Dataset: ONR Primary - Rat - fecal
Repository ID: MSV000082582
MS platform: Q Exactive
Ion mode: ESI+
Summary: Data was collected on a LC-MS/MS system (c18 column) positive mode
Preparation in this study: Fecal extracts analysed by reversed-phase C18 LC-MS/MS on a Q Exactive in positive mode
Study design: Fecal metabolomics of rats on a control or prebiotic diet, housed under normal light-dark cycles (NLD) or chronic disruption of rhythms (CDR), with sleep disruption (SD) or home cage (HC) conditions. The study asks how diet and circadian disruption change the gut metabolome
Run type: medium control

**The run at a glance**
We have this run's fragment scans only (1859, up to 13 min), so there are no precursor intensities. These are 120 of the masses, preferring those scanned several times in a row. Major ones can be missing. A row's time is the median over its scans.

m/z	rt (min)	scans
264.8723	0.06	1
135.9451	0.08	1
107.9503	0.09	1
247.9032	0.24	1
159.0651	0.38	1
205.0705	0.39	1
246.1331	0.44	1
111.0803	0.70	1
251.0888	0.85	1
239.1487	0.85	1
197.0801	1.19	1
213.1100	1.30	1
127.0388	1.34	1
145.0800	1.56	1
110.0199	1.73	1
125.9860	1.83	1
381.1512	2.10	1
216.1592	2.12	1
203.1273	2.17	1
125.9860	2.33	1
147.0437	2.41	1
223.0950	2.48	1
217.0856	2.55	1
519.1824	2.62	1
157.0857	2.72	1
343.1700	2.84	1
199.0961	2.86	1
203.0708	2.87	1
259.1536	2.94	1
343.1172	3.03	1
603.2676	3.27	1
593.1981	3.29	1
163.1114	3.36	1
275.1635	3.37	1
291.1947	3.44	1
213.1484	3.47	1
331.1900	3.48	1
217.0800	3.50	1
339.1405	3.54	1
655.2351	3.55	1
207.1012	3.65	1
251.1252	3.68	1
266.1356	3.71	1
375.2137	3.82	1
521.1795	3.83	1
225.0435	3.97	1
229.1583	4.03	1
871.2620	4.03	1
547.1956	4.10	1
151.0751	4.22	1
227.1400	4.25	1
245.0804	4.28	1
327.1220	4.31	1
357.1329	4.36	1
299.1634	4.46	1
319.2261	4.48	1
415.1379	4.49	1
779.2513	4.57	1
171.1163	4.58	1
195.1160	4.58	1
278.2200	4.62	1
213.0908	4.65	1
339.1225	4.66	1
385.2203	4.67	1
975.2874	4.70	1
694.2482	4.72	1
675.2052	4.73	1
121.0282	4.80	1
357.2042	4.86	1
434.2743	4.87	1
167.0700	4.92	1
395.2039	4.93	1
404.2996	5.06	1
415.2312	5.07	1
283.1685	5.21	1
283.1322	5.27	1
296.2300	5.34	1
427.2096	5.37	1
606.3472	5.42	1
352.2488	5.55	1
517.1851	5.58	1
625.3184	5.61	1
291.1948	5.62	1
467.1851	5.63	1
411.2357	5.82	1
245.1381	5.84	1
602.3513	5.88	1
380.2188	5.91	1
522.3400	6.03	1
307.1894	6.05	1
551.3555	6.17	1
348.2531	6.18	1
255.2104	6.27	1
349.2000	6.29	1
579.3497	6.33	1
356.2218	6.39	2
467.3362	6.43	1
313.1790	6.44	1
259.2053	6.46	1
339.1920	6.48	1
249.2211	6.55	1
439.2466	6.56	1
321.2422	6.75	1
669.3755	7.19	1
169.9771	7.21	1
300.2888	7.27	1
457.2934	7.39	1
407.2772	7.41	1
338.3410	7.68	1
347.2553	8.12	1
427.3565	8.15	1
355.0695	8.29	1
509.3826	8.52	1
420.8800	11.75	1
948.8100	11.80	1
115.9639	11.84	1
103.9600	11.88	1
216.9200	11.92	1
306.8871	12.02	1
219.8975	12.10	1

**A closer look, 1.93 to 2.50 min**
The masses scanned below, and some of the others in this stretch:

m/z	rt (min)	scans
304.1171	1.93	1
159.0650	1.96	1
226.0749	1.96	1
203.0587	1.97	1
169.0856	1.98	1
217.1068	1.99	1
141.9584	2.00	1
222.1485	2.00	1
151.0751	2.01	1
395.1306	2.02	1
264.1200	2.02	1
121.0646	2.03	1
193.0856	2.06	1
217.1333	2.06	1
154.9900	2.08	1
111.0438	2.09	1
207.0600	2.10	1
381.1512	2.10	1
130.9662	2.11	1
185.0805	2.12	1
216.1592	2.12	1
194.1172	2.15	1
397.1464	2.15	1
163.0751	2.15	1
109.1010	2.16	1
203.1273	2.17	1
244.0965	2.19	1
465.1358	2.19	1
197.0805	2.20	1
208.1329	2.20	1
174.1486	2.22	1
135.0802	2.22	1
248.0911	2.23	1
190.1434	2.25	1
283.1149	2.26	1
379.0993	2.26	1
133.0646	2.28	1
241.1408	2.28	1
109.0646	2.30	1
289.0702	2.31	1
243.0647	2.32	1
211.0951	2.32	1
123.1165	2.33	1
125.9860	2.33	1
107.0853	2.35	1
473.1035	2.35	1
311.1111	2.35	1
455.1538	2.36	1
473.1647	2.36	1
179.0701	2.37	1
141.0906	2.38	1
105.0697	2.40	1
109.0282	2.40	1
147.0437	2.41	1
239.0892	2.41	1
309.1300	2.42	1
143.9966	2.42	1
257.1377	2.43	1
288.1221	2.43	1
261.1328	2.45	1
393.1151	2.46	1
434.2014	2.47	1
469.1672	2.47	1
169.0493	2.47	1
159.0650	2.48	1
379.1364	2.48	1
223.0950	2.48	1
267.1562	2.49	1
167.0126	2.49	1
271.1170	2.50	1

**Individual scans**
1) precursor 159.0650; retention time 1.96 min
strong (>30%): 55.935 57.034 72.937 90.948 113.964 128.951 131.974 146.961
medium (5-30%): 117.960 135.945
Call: Tentative composition C7H11O4+. This spectrum alone may not be enough to confirm it. Some main peaks are unassigned, so the spectrum may be mixed.

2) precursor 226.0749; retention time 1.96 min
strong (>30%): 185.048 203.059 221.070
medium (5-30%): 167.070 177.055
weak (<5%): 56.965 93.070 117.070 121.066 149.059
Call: Reads as metal adduct ion.

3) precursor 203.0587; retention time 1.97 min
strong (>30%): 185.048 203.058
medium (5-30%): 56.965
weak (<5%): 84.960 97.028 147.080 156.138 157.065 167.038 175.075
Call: Likely calcium adduct ion: CaC7H15O4+.

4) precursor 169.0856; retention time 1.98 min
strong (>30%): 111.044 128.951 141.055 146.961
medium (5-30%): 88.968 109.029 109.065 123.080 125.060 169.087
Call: The ion is C9H13O3+.
Assigned peaks: 109.029: C6H5O2+ (C3H8O lost); 109.065: C7H9O+ (C2H4O2 lost); 111.044: C6H7O2+ (C3H6O lost); 123.080: C8H11O+ (CH2O2 lost); 125.060: C7H9O2+ (C2H4O lost); 141.055: C7H9O3+ (C2H4 lost); 169.087: C9H13O3+ precursor

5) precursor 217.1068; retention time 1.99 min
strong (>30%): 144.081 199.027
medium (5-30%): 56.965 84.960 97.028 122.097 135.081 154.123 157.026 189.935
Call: Fragments with one fitting formula: 154.123 C9H16NO+, 144.081 C10H10N+, 122.097 C8H12N+, 97.028 C5H5O2+.

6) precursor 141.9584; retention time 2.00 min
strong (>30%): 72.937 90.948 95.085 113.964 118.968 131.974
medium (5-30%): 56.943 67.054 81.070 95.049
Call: Likely iron adduct ion: FeC3H4NO2+.

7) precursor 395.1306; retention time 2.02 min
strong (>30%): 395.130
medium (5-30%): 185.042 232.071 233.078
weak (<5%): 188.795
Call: Syringin, COc1cc(C=CCO)cc(OC)c1OC1OC(CO)C(O)C(O)C1O or a close isomer (C17H24O9, [M+Na]+). Likely class: Organooxygen compounds.
Assigned peaks: 185.042: C6H10NaO5+; 232.071: C11H13NaO4+•; 233.078: C11H14NaO4+; 395.130: C17H24NaO9+ precursor

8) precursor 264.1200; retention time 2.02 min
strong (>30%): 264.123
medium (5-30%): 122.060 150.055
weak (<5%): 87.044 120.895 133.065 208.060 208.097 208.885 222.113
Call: Ion C14H18NO4+, likely [M+H]+ of C14H17NO4; structure open.
Assigned peaks: 87.044: C4H7O2+; 122.060: C7H8NO+; 133.065: C9H9O+; 150.055: C8H8NO2+; 208.060: C10H10NO4+ (C4H8 lost); 208.097: C11H14NO3+ (C3H4O lost); 222.113: C12H16NO3+ (C2H2O lost); 264.123: C14H18NO4+ precursor

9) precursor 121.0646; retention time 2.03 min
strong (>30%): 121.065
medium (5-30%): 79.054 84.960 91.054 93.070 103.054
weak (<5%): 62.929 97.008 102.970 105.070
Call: The ion is C8H9O+.
Assigned peaks: 79.054: C6H7+ (C2H2O lost); 91.054: C7H7+ (CH2O lost); 93.070: C7H9+ (CO lost); 103.054: C8H7+ (H2O lost); 121.065: C8H9O+ precursor

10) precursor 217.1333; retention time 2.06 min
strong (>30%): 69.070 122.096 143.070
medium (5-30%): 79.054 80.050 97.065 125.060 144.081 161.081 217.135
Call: Tentative composition C13H17N2O+.
Assigned peaks: 69.070: C5H9+; 79.054: C6H7+; 80.050: C5H6N+; 97.065: C6H9O+; 122.096: C8H12N+ (C5H5NO lost); 144.081: C10H10N+ (C3H7NO lost); 217.135: C13H17N2O+ precursor

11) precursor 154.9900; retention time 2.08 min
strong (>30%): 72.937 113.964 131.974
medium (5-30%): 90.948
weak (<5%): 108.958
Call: Reads as inorganic or metal-containing ion.

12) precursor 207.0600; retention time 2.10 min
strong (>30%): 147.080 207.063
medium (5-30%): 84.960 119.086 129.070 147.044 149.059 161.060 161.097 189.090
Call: Fragments with one fitting formula: 147.080 C10H11O+, 129.070 C10H9+, 119.086 C9H11+.

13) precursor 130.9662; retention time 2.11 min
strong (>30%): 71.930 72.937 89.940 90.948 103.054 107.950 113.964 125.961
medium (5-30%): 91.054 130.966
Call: Reads as inorganic or metal-containing ion.

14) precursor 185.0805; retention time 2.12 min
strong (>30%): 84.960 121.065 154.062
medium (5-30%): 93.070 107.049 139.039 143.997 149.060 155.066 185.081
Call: The ion is C9H13O4+.
Assigned peaks: 93.070: C7H9+ (C2H4O4 lost); 107.049: C7H7O+ (C2H6O3 lost); 121.065: C8H9O+ (CH2O2 + H2O lost); 139.039: C7H7O3+ (C2H6O lost); 149.060: C9H9O2+ (2 H2O lost); 154.062: C8H10O3+•; 185.081: C9H13O4+ precursor

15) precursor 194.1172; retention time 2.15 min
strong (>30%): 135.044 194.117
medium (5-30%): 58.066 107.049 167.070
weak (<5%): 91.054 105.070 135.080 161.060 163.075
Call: [M]+ of C11H16NO2; a weak lead is (4-carboxyphenyl)methyl-trimethylazanium, C[N+](C)(C)Cc1ccc(C(=O)O)cc1 or something close to it.
Assigned peaks: 58.066: C3H8N+; 91.054: C7H7+; 105.070: C8H9+ (C3H7NO2 lost); 107.049: C7H7O+ (C4H9NO lost); 135.044: C8H7O2+ (C3H9N lost); 135.080: C9H11O+ (C2H5NO lost); 163.075: C10H11O2+ (CH5N lost); 194.117: C11H16NO2+ precursor
Possible structures for C11H16NO2 [M]+ (probability): 46% (4-carboxyphenyl)methyl-trimethylazanium, C[N+](C)(C)Cc1ccc(C(=O)O)cc1; 6% (3-carboxyphenyl)methyl-trimethylazanium, C[N+](C)(C)Cc1cccc(C(=O)O)c1; 48% other

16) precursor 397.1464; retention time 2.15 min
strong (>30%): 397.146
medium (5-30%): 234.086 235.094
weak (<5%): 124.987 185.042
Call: [M+Na]+ of C17H26O9; a weak lead is Dihydrosyringin, COc1cc(CCCO)cc(OC)c1OC1OC(CO)C(O)C(O)C1O or something close to it. Likely class: Organooxygen compounds.
Assigned peaks: 185.042: C6H10NaO5+; 234.086: C11H15NaO4+•; 235.094: C11H16NaO4+; 397.146: C17H26NaO9+ precursor

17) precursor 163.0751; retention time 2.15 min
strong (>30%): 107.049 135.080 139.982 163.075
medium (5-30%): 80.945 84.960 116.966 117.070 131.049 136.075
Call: The ion is C10H11O2+.
Assigned peaks: 107.049: C7H7O+ (C3H4O lost); 117.070: C9H9+ (CH2O2 lost); 131.049: C9H7O+ (CH4O lost); 135.080: C9H11O+ (CO lost); 163.075: C10H11O2+ precursor

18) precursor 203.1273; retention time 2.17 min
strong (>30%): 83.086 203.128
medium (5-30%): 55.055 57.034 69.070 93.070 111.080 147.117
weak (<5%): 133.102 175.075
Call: The ion is C10H19O4+.
Assigned peaks: 55.055: C4H7+; 57.034: C3H5O+; 69.070: C5H9+; 83.086: C6H11+; 93.070: C7H9+; 111.080: C7H11O+ (C3H8O3 lost); 203.128: C10H19O4+ precursor
Possible structures (probability): 11% O=C(CCCCCCO)OCC(O)CO as [M+H-H2O]+ (in silico); 4% 2,3-dihydroxypropyl hept-4-enoate, CCC=CCCC(=O)OCC(O)CO as [M+H]+; 85% other

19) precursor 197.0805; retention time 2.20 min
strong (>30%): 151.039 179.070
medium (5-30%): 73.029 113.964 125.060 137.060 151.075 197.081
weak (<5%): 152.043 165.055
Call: [M+H]+ of C10H12O4; best candidate, uncertain: beta-Hydroxypropiovanillone, COc1cc(C(=O)CCO)ccc1O. Likely class: Organooxygen compounds.
Assigned peaks: 73.029: C3H5O2+; 125.060: C7H9O2+ (C3H4O2 lost); 137.060: C8H9O2+ (C2H4O2 lost); 151.039: C8H7O3+ (C2H6O lost); 151.075: C9H11O2+ (CH2O2 lost); 179.070: C10H11O3+ (H2O lost); 197.081: C10H13O4+ precursor
Possible structures for C10H12O4 [M+H]+ (probability): 56% beta-Hydroxypropiovanillone, COc1cc(C(=O)CCO)ccc1O; 3% 3-hydroxy-1-(3-hydroxy-4-methoxyphenyl)propan-1-one, COc1ccc(C(=O)CCO)cc1O; 41% other

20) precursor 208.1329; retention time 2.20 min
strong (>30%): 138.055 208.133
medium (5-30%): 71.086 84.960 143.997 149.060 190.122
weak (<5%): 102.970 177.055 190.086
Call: The ion is C12H18NO2+.
Assigned peaks: 71.086: C5H11+; 138.055: C7H8NO2+ (C5H10 lost); 149.060: C9H9O2+ (C3H9N lost); 190.122: C12H16NO+ (H2O lost); 208.133: C12H18NO2+ precursor

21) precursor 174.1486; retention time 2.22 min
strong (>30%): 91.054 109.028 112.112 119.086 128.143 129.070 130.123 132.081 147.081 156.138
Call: Ion C9H20NO2+, likely [M+H]+ of C9H19NO2; structure open.

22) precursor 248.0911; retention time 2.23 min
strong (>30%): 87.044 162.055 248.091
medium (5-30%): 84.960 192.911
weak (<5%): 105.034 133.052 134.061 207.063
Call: Tentative composition C13H14NO4+.
Assigned peaks: 87.044: C4H7O2+; 162.055: C9H8NO2+ (C4H6O2 lost); 248.091: C13H14NO4+ precursor
Possible structures for C13H13NO4 [M+H]+ (probability): 20% 4-[(2-oxo-1H-quinolin-7-yl)oxy]butanoic acid, O=C(O)CCCOc1ccc2ccc(=O)[nH]c2c1; 11% 4-[(2-oxo-1H-quinolin-6-yl)oxy]butanoic acid, O=C(O)CCCOc1ccc2[nH]c(=O)ccc2c1; 7% 4-[(2-oxo-1H-quinolin-5-yl)oxy]butanoic acid, O=C(O)CCCOc1cccc2[nH]c(=O)ccc12; 5% 4-[(2-oxo-1H-quinolin-8-yl)oxy]butanoic acid, O=C(O)CCCOc1cccc2ccc(=O)[nH]c12; 57% other

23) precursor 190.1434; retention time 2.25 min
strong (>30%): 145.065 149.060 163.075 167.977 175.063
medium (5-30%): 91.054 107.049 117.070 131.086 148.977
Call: Tentative composition C9H20NO3+.

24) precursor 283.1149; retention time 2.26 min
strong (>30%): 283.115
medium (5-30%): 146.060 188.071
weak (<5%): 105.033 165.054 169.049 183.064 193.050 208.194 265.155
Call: The ion is C12H20NaO6+. This ion alone may not settle the call.

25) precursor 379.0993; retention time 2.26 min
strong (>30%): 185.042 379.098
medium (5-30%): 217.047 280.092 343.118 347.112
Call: Ion C16H20NaO9+, likely [M+Na]+ of C16H20O9; structure open.
Assigned peaks: 185.042: C6H10NaO5+; 217.047: C10H10NaO4+; 379.098: C16H20NaO9+ precursor
Possible structures for C16H20O9 [M+Na]+ (probability): 7% Feruloyl Hexoside, COc1cc(C=CC(=O)OC2OC(CO)C(O)C(O)C2O)ccc1O; 7% COc1cc(C=CC(=O)O)ccc1OC1OC(CO)C(O)C(O)C1O; 3% C=CC1C=C2CC(OC3OC(CO)C(O)C(O)C3O)OC=C2C(=O)O1; 83% other

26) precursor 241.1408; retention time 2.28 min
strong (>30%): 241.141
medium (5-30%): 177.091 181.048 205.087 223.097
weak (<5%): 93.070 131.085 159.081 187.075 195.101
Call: No confident match or formula.

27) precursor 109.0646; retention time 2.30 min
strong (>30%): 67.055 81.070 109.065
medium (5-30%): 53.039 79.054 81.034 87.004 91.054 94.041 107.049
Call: The ion is C7H9O+.
Assigned peaks: 53.039: C4H5+ (C3H4O lost); 67.055: C5H7+ (C2H2O lost); 79.054: C6H7+ (CH2O lost); 81.034: C5H5O+ (C2H4 lost); 81.070: C6H9+ (CO lost); 91.054: C7H7+ (H2O lost); 94.041: C6H6O+•; 109.065: C7H9O+ precursor

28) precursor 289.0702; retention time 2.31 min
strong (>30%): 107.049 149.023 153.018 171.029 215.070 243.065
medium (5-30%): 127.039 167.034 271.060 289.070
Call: [M+H]+ of Dihydrokaempferol (C15H12O6); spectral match. O=C1c2c(O)cc(O)cc2OC(c2ccc(O)cc2)C1O.
Assigned peaks: 107.049: C7H7O+; 127.039: C6H7O3+; 149.023: C8H5O3+; 153.018: C7H5O4+; 167.034: C8H7O4+; 215.070: C13H11O3+ (C2H2O3 lost); 243.065: C14H11O4+ (CH2O2 lost); 271.060: C15H11O5+ (H2O lost); 289.070: C15H13O6+ precursor

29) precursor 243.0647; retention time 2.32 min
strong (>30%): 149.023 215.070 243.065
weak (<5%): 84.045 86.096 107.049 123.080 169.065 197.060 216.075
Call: The ion is C14H11O4+.
Assigned peaks: 149.023: C8H5O3+ (C6H6O lost); 169.065: C12H9O+ (C2H2O3 lost); 215.070: C13H11O3+ (CO lost); 243.065: C14H11O4+ precursor

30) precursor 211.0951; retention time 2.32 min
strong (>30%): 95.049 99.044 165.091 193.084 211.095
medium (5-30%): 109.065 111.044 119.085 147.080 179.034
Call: Mass differences fit CH2O2 to 165.091, CH2O2 + H2O to 147.080. Fragments with one fitting formula: 165.091 C10H13O2+, 119.085 C9H11+, 111.044 C6H7O2+, 109.065 C7H9O+, 99.044 C5H7O2+, 95.049 C6H7O+.

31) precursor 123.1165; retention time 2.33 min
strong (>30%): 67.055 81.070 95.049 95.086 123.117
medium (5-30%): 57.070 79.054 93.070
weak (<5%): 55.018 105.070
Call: The ion is C9H15+.
Assigned peaks: 57.070: C4H9+ (C5H6 lost); 67.055: C5H7+ (C4H8 lost); 79.054: C6H7+ (C3H8 lost); 81.070: C6H9+ (C3H6 lost); 93.070: C7H9+ (C2H6 lost); 95.086: C7H11+ (C2H4 lost); 123.117: C9H15+ precursor

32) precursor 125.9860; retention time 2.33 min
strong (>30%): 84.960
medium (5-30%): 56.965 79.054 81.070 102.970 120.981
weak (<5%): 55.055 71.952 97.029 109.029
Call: Likely calcium adduct ion: CaC3H4NO2+.

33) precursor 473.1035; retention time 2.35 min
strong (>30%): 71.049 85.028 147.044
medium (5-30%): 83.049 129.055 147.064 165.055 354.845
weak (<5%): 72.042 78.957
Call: Candidate ion formulas, none certain: C18H21N2O13+, score 0.37; C21H22NaO11+, score 0.29. Fragments with one fitting formula: 129.055 C6H9O3+, 85.028 C4H5O2+, 83.049 C5H7O+, 71.049 C4H7O+.

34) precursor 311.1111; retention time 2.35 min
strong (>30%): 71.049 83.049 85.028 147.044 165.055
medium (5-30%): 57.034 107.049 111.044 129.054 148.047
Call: Tentative composition C15H19O7+.
Assigned peaks: 57.034: C3H5O+; 71.049: C4H7O+; 83.049: C5H7O+; 85.028: C4H5O2+; 107.049: C7H7O+; 111.044: C6H7O2+; 129.054: C6H9O3+; 147.044: C9H7O2+; 165.055: C9H9O3+

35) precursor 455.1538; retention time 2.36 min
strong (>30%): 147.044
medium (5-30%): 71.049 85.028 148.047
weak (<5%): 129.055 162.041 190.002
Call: The ion is C21H27O11+.
Assigned peaks: 71.049: C4H7O+; 85.028: C4H5O2+; 129.055: C6H9O3+; 147.044: C9H7O2+

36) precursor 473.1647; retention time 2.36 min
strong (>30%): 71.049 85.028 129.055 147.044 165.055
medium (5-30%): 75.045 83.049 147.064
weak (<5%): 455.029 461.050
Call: Ion C21H29O12+, likely [M+H]+ of C21H28O12; structure open.
Assigned peaks: 71.049: C4H7O+; 75.045: C3H7O2+; 83.049: C5H7O+; 85.028: C4H5O2+; 129.055: C6H9O3+; 147.044: C9H7O2+; 147.064: C6H11O4+; 165.055: C9H9O3+

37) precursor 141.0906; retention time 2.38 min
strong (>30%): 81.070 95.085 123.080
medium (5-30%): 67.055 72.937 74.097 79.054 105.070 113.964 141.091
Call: The ion is C8H13O2+.
Assigned peaks: 67.055: C5H7+ (C3H6O2 lost); 79.054: C6H7+ (C2H6O2 lost); 81.070: C6H9+ (C2H4O2 lost); 95.085: C7H11+ (CH2O2 lost); 105.070: C8H9+ (2 H2O lost); 123.080: C8H11O+ (H2O lost); 141.091: C8H13O2+ precursor

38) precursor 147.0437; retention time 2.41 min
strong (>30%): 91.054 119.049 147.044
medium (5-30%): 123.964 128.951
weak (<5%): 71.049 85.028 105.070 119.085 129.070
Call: The ion is C9H7O2+. Possibly formed in the source.
Assigned peaks: 91.054: C7H7+ (C2O2 lost); 119.049: C8H7O+ (CO lost); 147.044: C9H7O2+ precursor

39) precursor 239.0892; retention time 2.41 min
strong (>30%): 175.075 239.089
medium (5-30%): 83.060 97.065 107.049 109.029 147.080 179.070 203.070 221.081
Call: Fragments with one fitting formula: 97.065 C6H9O+, 83.060 C4H7N2+.

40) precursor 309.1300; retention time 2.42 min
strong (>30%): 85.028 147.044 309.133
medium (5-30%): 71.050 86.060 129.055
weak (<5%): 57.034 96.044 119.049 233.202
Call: Tentative composition C16H21O6+.
Assigned peaks: 57.034: C3H5O+; 71.050: C4H7O+; 85.028: C4H5O2+; 119.049: C8H7O+; 129.055: C6H9O3+; 147.044: C9H7O2+; 309.133: C16H21O6+ precursor

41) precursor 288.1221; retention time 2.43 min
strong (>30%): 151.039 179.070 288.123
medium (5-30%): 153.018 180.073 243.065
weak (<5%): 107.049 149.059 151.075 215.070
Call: Tentative composition C16H18NO4+.
Assigned peaks: 149.059: C9H9O2+; 151.039: C8H7O3+; 153.018: C7H5O4+; 179.070: C10H11O3+; 215.070: C13H11O3+ (C3H7NO lost); 243.065: C14H11O4+ (C2H7N lost); 288.123: C16H18NO4+ precursor

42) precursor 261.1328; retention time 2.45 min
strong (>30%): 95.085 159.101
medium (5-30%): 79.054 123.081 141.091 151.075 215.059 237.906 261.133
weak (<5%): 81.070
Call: Tentative composition C12H21O6+.
Assigned peaks: 79.054: C6H7+; 81.070: C6H9+; 95.085: C7H11+; 123.081: C8H11O+; 141.091: C8H13O2+; 151.075: C9H11O2+; 159.101: C8H15O3+; 261.133: C12H21O6+ precursor

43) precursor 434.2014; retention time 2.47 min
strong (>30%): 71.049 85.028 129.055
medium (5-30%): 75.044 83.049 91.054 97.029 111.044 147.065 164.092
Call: Ion C19H32NO10+, likely [M+NH4]+ of C19H28O10; structure open. Likely class: Organooxygen compounds.
Assigned peaks: 71.049: C4H7O+; 75.044: C3H7O2+; 83.049: C5H7O+; 85.028: C4H5O2+; 91.054: C7H7+; 97.029: C5H5O2+; 111.044: C6H7O2+; 129.055: C6H9O3+; 147.065: C6H11O4+; 164.092: C6H14NO4+
Possible structures for C19H28O10 [M+NH4]+ (probability): 15% hydrangeifolin I, CC1OC(OCC2OC(OCc3ccccc3)C(O)C(O)C2O)C(O)C(O)C1O; 12% CC1OC(OC2C(OCc3ccccc3)OC(CO)C(O)C2O)C(O)C(O)C1O; 73% other

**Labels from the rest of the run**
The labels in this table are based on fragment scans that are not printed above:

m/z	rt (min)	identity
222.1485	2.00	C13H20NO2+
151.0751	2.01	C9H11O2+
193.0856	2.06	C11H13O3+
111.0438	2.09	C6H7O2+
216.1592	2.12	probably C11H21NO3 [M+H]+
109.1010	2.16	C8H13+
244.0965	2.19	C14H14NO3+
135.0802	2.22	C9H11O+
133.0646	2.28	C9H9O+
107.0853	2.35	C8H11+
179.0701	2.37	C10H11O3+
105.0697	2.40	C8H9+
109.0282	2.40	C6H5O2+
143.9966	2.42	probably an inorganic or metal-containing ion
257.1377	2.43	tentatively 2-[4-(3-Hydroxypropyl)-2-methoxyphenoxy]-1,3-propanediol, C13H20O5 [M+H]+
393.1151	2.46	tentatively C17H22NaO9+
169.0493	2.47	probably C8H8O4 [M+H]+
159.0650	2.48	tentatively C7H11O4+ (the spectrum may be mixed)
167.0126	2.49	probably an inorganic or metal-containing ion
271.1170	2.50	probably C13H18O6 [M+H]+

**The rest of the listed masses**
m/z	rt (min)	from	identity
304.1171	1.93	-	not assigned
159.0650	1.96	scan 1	tentatively C7H11O4+ (the spectrum may be mixed)
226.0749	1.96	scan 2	probably a metal adduct ion
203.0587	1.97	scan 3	probably a calcium adduct ion
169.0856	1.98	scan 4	C9H13O3+
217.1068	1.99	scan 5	not assigned
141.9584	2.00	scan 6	probably an iron adduct ion
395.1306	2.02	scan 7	Syringin or an isomer, C17H24O9 [M+Na]+
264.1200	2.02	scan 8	probably C14H17NO4 [M+H]+
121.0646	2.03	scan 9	C8H9O+
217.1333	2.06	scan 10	tentatively C13H17N2O+
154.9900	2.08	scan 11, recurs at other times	probably an inorganic or metal-containing ion (perhaps background, or a peak's tail)
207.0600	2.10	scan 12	not assigned
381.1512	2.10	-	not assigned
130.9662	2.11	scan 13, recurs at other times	probably an inorganic or metal-containing ion (perhaps background, or a peak's tail)
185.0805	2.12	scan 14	C9H13O4+
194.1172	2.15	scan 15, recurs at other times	tentatively (4-carboxyphenyl)methyl-trimethylazanium or an isomer, C11H16NO2 [M]+, usually a lab contaminant (perhaps background, or a peak's tail)
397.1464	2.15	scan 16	tentatively Dihydrosyringin or an isomer, C17H26O9 [M+Na]+
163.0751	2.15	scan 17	C10H11O2+
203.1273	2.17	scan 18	C10H19O4+
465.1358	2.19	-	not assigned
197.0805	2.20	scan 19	tentatively beta-Hydroxypropiovanillone, C10H12O4 [M+H]+
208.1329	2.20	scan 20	C12H18NO2+
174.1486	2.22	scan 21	probably C9H19NO2 [M+H]+
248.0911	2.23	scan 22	tentatively C13H14NO4+
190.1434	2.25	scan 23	tentatively C9H20NO3+
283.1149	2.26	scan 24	probably C12H20NaO6+
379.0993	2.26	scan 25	probably C16H20O9 [M+Na]+
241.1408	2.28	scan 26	not assigned
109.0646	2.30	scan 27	C7H9O+
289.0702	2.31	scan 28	putatively Dihydrokaempferol, C15H12O6 [M+H]+
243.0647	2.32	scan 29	C14H11O4+
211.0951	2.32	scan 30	not assigned
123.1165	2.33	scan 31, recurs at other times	C9H15+ (perhaps background, or a peak's tail)
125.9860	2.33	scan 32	probably a calcium adduct ion
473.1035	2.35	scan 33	not assigned
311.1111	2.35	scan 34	tentatively C15H19O7+
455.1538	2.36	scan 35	C21H27O11+
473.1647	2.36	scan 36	probably C21H28O12 [M+H]+
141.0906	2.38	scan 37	C8H13O2+
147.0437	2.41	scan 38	probably C9H7O2+
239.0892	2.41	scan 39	not assigned
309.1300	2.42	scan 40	tentatively C16H21O6+
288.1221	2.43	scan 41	tentatively C16H18NO4+
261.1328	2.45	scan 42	tentatively C12H21O6+
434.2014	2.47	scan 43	probably C19H28O10 [M+NH4]+
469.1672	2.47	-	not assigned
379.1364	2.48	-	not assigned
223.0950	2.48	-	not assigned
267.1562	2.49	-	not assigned